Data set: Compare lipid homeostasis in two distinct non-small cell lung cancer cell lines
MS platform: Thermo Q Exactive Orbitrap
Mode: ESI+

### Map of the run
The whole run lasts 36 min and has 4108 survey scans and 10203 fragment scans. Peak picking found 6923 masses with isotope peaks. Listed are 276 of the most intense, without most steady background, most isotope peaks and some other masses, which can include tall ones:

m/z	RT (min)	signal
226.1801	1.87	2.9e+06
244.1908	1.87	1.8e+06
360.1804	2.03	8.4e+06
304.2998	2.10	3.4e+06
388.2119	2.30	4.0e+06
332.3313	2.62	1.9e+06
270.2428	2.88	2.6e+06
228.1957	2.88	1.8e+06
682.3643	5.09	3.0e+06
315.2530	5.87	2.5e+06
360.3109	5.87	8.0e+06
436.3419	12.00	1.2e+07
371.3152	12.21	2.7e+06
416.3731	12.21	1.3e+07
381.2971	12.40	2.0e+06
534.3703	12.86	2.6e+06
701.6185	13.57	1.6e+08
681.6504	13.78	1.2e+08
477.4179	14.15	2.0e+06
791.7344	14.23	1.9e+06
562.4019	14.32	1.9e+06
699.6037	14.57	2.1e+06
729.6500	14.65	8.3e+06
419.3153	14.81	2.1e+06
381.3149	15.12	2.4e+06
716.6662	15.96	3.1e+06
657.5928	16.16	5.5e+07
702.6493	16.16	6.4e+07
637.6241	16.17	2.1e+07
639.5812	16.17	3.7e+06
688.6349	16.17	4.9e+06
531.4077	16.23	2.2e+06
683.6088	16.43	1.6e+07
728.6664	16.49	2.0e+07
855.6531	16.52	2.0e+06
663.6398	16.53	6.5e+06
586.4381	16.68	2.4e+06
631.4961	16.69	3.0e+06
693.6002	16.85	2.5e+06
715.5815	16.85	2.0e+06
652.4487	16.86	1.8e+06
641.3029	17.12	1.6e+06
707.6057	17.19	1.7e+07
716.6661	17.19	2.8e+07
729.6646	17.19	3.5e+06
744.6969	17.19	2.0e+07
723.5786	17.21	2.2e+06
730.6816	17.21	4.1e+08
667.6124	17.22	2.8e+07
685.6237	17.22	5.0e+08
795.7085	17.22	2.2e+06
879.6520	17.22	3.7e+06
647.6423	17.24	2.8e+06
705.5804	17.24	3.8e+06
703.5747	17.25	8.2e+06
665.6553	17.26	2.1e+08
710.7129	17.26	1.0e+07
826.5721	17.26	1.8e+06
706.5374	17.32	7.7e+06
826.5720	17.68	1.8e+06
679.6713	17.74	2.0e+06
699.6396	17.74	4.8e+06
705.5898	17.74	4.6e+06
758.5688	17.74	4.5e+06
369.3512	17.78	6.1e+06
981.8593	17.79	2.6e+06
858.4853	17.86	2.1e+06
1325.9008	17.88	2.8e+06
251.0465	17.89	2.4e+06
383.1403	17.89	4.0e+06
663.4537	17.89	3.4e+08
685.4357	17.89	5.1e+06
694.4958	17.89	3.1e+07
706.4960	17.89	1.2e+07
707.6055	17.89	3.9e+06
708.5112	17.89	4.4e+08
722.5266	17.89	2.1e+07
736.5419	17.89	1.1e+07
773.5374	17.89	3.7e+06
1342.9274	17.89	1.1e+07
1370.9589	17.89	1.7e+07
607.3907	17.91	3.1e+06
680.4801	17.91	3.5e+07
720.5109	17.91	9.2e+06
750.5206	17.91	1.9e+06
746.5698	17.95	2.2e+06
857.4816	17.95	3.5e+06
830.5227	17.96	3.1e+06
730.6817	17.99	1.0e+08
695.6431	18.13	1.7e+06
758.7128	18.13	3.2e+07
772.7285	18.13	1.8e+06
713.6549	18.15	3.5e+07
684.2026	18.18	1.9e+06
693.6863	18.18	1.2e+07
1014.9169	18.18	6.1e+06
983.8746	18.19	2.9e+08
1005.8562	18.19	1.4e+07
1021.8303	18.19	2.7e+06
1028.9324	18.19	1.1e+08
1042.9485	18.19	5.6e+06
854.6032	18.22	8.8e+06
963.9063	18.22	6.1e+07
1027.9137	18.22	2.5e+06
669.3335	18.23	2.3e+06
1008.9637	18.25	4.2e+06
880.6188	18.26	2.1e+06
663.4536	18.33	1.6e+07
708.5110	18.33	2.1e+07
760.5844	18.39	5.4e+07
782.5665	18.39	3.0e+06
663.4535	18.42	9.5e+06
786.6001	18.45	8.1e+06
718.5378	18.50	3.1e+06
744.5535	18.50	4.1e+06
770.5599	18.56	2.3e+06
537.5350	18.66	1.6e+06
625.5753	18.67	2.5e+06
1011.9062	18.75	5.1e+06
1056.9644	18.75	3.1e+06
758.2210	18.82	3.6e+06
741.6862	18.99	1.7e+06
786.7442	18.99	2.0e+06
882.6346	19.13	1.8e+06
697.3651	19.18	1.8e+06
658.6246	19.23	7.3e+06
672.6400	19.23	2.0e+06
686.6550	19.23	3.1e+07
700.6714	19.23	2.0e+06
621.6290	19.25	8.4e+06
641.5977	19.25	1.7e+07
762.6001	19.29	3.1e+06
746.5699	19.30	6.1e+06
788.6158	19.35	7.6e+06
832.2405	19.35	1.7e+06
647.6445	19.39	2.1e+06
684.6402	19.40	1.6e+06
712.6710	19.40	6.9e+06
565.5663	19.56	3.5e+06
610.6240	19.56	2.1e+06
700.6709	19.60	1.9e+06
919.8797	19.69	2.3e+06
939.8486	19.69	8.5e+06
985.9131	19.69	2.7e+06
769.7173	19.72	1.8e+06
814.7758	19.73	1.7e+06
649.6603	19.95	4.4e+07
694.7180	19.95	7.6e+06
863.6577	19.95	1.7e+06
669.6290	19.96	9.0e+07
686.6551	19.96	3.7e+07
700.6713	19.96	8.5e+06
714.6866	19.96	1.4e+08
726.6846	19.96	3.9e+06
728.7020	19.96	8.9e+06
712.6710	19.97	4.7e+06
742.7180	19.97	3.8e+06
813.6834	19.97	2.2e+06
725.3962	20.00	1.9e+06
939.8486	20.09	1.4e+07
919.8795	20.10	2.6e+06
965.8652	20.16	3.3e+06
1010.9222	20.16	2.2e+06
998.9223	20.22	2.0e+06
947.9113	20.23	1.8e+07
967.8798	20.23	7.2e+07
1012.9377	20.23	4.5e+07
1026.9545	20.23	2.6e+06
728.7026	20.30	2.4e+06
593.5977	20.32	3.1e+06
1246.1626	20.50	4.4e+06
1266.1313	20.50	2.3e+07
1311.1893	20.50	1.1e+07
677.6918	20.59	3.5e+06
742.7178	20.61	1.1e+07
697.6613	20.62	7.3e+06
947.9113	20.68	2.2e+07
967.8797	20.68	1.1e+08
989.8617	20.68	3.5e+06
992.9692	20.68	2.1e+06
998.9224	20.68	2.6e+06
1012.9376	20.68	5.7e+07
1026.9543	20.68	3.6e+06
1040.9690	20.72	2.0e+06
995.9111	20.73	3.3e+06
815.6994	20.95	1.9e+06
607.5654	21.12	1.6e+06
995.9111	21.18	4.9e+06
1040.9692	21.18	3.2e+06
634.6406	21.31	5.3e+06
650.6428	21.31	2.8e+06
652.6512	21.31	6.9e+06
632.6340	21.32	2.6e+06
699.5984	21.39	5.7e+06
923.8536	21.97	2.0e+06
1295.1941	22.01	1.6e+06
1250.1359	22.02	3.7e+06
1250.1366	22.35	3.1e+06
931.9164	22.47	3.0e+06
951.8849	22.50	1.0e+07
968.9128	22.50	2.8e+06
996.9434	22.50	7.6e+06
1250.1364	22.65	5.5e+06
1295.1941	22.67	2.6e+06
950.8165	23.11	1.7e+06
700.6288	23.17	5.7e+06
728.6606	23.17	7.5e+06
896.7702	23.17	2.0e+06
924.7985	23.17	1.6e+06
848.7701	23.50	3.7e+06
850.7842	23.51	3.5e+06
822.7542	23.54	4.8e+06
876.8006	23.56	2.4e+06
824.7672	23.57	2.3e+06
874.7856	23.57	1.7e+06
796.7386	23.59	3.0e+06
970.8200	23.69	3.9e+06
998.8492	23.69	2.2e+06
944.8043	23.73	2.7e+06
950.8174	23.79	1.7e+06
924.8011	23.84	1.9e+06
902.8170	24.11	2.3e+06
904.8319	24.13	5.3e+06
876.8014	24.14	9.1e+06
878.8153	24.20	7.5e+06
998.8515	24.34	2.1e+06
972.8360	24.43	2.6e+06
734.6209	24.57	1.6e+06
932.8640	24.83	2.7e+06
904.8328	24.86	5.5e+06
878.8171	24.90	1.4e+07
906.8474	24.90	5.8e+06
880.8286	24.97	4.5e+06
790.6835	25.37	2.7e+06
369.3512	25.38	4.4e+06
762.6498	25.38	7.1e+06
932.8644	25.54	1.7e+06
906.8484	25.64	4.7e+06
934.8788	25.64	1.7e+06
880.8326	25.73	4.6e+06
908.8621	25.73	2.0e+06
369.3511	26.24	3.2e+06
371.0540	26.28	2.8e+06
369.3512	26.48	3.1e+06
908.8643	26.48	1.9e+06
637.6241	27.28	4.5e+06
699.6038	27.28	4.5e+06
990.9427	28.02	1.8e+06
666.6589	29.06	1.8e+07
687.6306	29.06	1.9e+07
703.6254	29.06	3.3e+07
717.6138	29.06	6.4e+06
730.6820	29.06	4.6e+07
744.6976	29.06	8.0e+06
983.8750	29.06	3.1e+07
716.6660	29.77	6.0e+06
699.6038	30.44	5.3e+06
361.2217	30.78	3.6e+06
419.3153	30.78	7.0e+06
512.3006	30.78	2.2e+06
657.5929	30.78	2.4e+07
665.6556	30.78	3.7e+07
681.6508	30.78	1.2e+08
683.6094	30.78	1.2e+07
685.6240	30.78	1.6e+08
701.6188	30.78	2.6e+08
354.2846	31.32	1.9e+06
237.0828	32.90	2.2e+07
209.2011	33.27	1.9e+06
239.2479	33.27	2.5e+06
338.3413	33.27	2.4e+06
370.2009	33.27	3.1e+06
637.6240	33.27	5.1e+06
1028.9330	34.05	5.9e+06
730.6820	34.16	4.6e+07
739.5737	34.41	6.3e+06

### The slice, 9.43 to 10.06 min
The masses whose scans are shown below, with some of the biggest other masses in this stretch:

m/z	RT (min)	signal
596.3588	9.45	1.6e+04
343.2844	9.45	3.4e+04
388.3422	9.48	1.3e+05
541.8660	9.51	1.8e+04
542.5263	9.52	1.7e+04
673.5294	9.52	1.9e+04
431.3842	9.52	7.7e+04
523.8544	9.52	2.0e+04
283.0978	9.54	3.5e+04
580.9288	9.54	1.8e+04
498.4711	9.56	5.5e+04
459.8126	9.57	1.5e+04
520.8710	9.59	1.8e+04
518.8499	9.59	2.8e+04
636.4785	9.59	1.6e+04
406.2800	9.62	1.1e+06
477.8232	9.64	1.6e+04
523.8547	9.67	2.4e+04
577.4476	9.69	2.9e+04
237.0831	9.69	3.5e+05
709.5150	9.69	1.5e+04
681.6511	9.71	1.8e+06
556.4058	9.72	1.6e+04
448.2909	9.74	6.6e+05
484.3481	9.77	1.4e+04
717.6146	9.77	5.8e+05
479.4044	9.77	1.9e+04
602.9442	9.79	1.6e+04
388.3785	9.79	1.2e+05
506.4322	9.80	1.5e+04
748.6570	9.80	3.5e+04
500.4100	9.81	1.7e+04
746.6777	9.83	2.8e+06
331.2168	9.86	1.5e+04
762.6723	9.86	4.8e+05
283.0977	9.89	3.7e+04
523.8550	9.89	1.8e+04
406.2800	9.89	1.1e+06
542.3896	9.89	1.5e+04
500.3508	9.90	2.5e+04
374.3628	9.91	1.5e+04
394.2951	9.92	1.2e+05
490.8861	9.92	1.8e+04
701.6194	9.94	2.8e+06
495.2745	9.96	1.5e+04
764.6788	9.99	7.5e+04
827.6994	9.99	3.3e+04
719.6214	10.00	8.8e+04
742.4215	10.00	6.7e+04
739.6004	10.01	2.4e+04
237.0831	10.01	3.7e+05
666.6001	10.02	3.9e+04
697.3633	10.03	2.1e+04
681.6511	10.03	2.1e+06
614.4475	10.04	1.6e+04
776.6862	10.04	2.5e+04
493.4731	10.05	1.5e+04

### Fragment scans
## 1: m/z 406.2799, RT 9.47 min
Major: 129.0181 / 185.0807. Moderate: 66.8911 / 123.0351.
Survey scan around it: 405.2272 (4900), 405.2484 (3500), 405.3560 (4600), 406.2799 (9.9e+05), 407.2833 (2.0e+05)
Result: Ion C20H40NO7+, likely [M+NH4]+ of C20H36O7; structure open. Estimated probability 0.93. Likely class: Carboxylic acids and derivatives. A better scan would help confirm this.
Peak assignments: 129.0181 = C5H5O4+ | 185.0807 = C9H13O4+
Ranked candidates for C20H36O7 [M+NH4]+: CCCCCCOC(=O)C(O)(CC(=O)OCCCC)CC(=O)OCCCC (0.25) | CCCCCCOC(=O)CC(O)(CC(=O)OCCCC)C(=O)OCCCC (in silico) (0.13) | tributyl 2-ethoxypropane-1,2,3-tricarboxylate, CCCCOC(=O)CC(CC(=O)OCCCC)(OCC)C(=O)OCCCC (0.03) | something else (0.59)

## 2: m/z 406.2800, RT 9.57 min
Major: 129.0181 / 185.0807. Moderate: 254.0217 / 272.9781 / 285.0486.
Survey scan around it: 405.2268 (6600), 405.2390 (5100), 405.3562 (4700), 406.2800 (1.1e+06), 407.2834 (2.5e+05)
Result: Ion C20H40NO7+, likely [M+NH4]+ of C20H36O7; structure open. Estimated probability 0.92. Likely class: Carboxylic acids and derivatives. A better scan would help confirm this.
Peak assignments: 129.0181 = C5H5O4+ | 185.0807 = C9H13O4+
Ranked candidates for C20H36O7 [M+NH4]+: CCCCCCOC(=O)C(O)(CC(=O)OCCCC)CC(=O)OCCCC (0.25) | CCCCCCOC(=O)CC(O)(CC(=O)OCCCC)C(=O)OCCCC (in silico) (0.13) | tributyl 2-ethoxypropane-1,2,3-tricarboxylate, CCCCOC(=O)CC(CC(=O)OCCCC)(OCC)C(=O)OCCCC (0.03) | something else (0.59)

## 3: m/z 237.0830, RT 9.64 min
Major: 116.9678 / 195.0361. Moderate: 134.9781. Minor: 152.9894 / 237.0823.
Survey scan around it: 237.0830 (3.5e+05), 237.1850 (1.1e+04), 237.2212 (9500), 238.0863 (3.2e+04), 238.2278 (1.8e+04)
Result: Reads as inorganic or metal-containing ion. Estimated probability 0.93.

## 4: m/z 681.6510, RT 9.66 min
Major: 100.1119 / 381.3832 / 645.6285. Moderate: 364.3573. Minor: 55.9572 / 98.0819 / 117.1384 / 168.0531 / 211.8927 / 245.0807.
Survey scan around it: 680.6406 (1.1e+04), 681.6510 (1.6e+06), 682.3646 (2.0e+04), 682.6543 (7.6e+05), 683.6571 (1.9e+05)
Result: Tentatively CCCCCCC(O)CCCCCCCCCCC(=O)NCCCCCCNC(=O)CCCCCCCCCCC(O)CCCCCC or a related isomer (C42H84N2O4, [M+H]+). Estimated probability 0.51. Likely class: Fatty Acyls.
Peak assignments: 100.1119 = C6H14N+ | 117.1384 = C6H17N2+ | 364.3573 = C24H46NO+ | 381.3832 = C24H49N2O+ | 645.6285 = C42H81N2O2+ loss of 2 H2O

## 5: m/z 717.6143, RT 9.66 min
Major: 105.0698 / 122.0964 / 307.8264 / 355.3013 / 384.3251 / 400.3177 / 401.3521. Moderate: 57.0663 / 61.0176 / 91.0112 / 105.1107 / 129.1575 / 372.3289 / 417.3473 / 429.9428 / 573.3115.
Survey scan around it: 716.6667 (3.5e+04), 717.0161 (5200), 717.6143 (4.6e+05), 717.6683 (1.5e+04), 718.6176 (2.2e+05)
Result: Tentative formulas, best first: C44H81N2O5+ 0.15. By mass alone: 122.0964 C8H12N+, 105.0698 C8H9+.

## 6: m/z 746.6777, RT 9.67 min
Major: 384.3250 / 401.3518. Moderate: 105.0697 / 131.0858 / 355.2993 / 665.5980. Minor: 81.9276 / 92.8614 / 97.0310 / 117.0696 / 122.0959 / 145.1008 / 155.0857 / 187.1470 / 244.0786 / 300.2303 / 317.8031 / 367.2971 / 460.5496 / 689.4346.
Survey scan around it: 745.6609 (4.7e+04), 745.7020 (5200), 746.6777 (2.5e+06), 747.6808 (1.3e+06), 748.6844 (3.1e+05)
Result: Tentative formulas, best first: C44H93NO5P+ 0.20. By mass alone: 145.1008 C11H13+, 131.0858 C10H11+, 117.0696 C9H9+, 105.0697 C8H9+.

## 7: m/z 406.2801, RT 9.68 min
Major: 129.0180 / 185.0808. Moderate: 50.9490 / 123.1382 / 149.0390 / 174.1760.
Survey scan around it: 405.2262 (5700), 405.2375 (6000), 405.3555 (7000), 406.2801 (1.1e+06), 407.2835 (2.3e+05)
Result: Ion C20H40NO7+, likely [M+NH4]+ of C20H36O7; structure open. Estimated probability 0.93. Likely class: Carboxylic acids and derivatives. A better scan would help confirm this.
Peak assignments: 129.0180 = C5H5O4+ | 185.0808 = C9H13O4+
Ranked candidates for C20H36O7 [M+NH4]+: CCCCCCOC(=O)C(O)(CC(=O)OCCCC)CC(=O)OCCCC (0.25) | CCCCCCOC(=O)CC(O)(CC(=O)OCCCC)C(=O)OCCCC (in silico) (0.13) | tributyl 2-ethoxypropane-1,2,3-tricarboxylate, CCCCOC(=O)CC(CC(=O)OCCCC)(OCC)C(=O)OCCCC (0.03) | something else (0.59)

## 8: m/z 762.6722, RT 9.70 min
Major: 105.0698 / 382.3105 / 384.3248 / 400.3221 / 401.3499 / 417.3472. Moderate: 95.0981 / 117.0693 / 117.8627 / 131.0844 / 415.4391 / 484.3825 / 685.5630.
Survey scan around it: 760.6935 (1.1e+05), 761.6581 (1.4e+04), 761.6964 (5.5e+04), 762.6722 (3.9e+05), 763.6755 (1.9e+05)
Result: By mass alone: 117.0693 C9H9+, 105.0698 C8H9+.

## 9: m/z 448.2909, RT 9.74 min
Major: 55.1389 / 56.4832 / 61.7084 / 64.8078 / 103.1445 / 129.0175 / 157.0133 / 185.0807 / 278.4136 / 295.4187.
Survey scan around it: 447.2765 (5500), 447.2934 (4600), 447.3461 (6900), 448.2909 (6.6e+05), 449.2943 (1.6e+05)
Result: Tentative composition C22H42NO8+. Some main peaks are unassigned, so the spectrum may be mixed.

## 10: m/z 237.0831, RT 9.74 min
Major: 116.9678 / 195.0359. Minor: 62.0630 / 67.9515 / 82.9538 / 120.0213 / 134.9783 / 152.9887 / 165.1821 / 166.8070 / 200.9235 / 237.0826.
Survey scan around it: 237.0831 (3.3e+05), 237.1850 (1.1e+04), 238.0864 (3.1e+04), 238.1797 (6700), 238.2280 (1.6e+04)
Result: Reads as inorganic or metal-containing ion. Estimated probability 0.93.

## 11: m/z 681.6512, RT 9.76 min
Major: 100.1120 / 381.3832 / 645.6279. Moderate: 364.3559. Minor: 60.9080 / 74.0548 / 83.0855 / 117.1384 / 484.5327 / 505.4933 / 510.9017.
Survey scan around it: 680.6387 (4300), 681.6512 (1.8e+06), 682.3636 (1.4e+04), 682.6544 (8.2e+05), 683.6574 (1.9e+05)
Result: Tentatively CCCCCCC(O)CCCCCCCCCCC(=O)NCCCCCCNC(=O)CCCCCCCCCCC(O)CCCCCC or a related isomer (C42H84N2O4, [M+H]+). Estimated probability 0.51. Likely class: Fatty Acyls.
Peak assignments: 100.1120 = C6H14N+ | 117.1384 = C6H17N2+ | 364.3559 = C24H46NO+ | 381.3832 = C24H49N2O+ | 645.6279 = C42H81N2O2+ loss of 2 H2O

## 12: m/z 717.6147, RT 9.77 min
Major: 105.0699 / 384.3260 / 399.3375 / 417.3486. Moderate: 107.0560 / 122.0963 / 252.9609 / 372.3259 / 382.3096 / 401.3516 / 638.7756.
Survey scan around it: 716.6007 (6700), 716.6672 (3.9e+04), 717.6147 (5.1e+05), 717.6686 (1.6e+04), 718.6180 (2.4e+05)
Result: Tentative formulas, best first: C44H81N2O5+ 0.17. By mass alone: 122.0963 C8H12N+, 105.0699 C8H9+.

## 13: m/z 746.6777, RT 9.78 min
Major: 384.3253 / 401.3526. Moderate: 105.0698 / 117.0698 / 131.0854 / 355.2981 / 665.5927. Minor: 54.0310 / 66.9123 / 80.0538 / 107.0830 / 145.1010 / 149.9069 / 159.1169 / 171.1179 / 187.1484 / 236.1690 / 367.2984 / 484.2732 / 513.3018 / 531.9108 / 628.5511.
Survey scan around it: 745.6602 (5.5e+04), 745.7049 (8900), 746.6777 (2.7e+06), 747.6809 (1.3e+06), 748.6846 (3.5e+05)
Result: Tentative formulas, best first: C44H93NO5P+ 0.16. By mass alone: 131.0854 C10H11+, 117.0698 C9H9+, 105.0698 C8H9+.

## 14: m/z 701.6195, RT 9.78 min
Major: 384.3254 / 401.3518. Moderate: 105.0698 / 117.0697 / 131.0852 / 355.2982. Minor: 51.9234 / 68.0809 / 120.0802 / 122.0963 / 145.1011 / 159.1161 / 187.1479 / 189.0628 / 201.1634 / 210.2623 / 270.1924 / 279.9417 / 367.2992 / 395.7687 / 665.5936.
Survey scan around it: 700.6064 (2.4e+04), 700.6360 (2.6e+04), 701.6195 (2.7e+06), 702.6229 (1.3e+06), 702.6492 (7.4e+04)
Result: Tentatively CCCCCCC(O)CCCCCCCCCCC(=O)NCc1cccc(CNC(=O)CCCCCCCCCCC(O)CCCCCC)c1 or a related isomer (C44H80N2O4, [M+H]+). Estimated probability 0.53. Likely class: Fatty Acyls.
Peak assignments: 105.0698 = C8H9+ | 117.0697 = C9H9+ | 131.0852 = C10H11+ | 145.1011 = C11H13+ | 355.2982 = C25H39O+ | 384.3254 = C26H42NO+ | 401.3518 = C26H45N2O+ | 665.5936 = C44H77N2O2+ loss of 2 H2O

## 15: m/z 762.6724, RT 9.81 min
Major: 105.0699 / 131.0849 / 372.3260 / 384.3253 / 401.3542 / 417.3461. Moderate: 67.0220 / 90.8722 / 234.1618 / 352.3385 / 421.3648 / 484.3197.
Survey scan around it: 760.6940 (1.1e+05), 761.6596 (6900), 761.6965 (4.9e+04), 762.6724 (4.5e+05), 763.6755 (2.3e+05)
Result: By mass alone: 131.0849 C10H11+, 105.0699 C8H9+.

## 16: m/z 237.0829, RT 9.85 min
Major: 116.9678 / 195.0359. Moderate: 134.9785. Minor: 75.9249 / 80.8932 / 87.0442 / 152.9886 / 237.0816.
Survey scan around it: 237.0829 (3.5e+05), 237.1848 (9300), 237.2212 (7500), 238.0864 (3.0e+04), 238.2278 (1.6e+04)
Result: Reads as inorganic or metal-containing ion. Estimated probability 0.93.

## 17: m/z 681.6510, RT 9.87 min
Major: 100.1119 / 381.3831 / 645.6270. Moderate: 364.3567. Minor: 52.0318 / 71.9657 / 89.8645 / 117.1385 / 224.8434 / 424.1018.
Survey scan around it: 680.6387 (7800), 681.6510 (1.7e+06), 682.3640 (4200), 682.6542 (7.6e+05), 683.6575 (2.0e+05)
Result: Tentatively CCCCCCC(O)CCCCCCCCCCC(=O)NCCCCCCNC(=O)CCCCCCCCCCC(O)CCCCCC or a related isomer (C42H84N2O4, [M+H]+). Estimated probability 0.51. Likely class: Fatty Acyls.
Peak assignments: 100.1119 = C6H14N+ | 117.1385 = C6H17N2+ | 364.3567 = C24H46NO+ | 381.3831 = C24H49N2O+ | 645.6270 = C42H81N2O2+ loss of 2 H2O

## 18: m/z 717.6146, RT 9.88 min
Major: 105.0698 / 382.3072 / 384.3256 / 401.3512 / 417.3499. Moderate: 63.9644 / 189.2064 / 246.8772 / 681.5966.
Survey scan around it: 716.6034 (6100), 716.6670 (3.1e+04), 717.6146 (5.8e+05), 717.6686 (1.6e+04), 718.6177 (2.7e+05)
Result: Precursor loses 2 H2O to 681.5966. By mass alone: 105.0698 C8H9+.

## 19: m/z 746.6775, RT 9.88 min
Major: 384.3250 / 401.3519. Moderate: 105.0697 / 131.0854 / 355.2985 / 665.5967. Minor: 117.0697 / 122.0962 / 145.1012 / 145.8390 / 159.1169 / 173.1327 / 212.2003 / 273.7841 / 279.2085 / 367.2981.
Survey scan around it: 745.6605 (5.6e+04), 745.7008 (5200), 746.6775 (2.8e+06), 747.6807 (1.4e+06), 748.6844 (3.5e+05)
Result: Tentative formulas, best first: C44H93NO5P+ 0.33. By mass alone: 131.0854 C10H11+, 117.0697 C9H9+, 105.0697 C8H9+.

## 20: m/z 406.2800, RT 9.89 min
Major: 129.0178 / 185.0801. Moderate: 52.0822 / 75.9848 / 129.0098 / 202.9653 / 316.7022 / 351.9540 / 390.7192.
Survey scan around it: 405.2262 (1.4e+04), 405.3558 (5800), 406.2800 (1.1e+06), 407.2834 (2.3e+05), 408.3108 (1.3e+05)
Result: Ion C20H40NO7+, likely [M+NH4]+ of C20H36O7; structure open. Estimated probability 0.93. Likely class: Carboxylic acids and derivatives. A better scan would help confirm this.
Peak assignments: 129.0178 = C5H5O4+ | 185.0801 = C9H13O4+
Ranked candidates for C20H36O7 [M+NH4]+: CCCCCCOC(=O)C(O)(CC(=O)OCCCC)CC(=O)OCCCC (0.25) | CCCCCCOC(=O)CC(O)(CC(=O)OCCCC)C(=O)OCCCC (in silico) (0.13) | tributyl 2-ethoxypropane-1,2,3-tricarboxylate, CCCCOC(=O)CC(CC(=O)OCCCC)(OCC)C(=O)OCCCC (0.03) | something else (0.59)

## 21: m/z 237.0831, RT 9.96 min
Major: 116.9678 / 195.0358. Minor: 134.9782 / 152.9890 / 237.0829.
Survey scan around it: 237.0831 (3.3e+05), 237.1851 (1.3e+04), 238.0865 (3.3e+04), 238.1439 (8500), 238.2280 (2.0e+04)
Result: Reads as inorganic or metal-containing ion. Estimated probability 0.93.

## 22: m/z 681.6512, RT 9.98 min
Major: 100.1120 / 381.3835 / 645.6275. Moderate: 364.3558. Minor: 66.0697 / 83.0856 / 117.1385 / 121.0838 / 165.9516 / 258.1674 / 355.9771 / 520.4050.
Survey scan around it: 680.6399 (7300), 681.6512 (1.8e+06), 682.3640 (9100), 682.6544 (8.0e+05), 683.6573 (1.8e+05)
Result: Tentatively CCCCCCC(O)CCCCCCCCCCC(=O)NCCCCCCNC(=O)CCCCCCCCCCC(O)CCCCCC or a related isomer (C42H84N2O4, [M+H]+). Estimated probability 0.51. Likely class: Fatty Acyls.
Peak assignments: 100.1120 = C6H14N+ | 117.1385 = C6H17N2+ | 364.3558 = C24H46NO+ | 381.3835 = C24H49N2O+ | 645.6275 = C42H81N2O2+ loss of 2 H2O

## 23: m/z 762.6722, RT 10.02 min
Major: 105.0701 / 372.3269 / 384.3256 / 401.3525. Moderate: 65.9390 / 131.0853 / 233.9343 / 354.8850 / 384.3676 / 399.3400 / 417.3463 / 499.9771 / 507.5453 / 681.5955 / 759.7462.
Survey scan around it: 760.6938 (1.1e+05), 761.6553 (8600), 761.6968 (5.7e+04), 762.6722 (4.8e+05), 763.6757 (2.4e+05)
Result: By mass alone: 131.0853 C10H11+, 105.0701 C8H9+.

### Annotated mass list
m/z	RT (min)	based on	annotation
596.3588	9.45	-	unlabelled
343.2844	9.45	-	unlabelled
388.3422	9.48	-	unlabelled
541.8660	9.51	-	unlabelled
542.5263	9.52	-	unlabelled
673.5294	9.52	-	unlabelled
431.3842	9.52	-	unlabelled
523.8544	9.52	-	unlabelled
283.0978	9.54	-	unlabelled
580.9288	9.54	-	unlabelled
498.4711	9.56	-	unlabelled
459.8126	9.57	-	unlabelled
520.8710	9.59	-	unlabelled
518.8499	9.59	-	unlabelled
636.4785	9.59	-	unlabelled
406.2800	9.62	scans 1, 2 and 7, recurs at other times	probably C20H36O7 [M+NH4]+ (perhaps background, or a peak's tail)
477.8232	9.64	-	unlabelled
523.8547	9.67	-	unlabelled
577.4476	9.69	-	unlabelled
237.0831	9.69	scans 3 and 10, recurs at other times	probably an inorganic or metal-containing ion (perhaps background, or a peak's tail)
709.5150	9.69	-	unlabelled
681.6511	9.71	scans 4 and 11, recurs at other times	tentatively CCCCCCC(O)CCCCCCCCCCC(=O)NCCCCCCNC(=O)CCCCCCCCCCC(O)CCCCCC or an isomer, C42H84N2O4 [M+H]+, usually a lab contaminant (perhaps background, or a peak's tail)
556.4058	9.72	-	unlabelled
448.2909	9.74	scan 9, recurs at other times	tentatively C22H42NO8+ (the spectrum may be mixed) (perhaps background, or a peak's tail)
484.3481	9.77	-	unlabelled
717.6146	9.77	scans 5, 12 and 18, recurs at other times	unlabelled (perhaps background, or a peak's tail)
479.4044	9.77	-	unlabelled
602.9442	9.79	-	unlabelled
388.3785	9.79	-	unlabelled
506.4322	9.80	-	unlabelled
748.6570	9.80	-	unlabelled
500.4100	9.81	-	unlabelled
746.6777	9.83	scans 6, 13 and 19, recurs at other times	unlabelled (perhaps background, or a peak's tail)
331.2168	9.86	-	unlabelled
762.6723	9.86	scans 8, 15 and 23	unlabelled
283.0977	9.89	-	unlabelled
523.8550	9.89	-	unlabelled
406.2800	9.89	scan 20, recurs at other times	probably C20H36O7 [M+NH4]+ (perhaps background, or a peak's tail)
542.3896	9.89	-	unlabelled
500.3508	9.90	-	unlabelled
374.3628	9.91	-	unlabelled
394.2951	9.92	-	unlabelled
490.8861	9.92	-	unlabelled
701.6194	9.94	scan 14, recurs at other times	tentatively CCCCCCC(O)CCCCCCCCCCC(=O)NCc1cccc(CNC(=O)CCCCCCCCCCC(O)CCCCCC)c1 or an isomer, C44H80N2O4 [M+H]+, usually a lab contaminant (perhaps background, or a peak's tail)
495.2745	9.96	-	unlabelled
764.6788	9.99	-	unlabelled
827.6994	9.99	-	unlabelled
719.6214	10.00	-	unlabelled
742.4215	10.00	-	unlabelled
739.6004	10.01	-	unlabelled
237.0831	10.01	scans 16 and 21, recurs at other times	probably an inorganic or metal-containing ion (perhaps background, or a peak's tail)
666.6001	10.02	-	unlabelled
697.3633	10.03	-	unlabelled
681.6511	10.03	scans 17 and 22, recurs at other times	tentatively CCCCCCC(O)CCCCCCCCCCC(=O)NCCCCCCNC(=O)CCCCCCCCCCC(O)CCCCCC or an isomer, C42H84N2O4 [M+H]+, usually a lab contaminant (perhaps background, or a peak's tail)
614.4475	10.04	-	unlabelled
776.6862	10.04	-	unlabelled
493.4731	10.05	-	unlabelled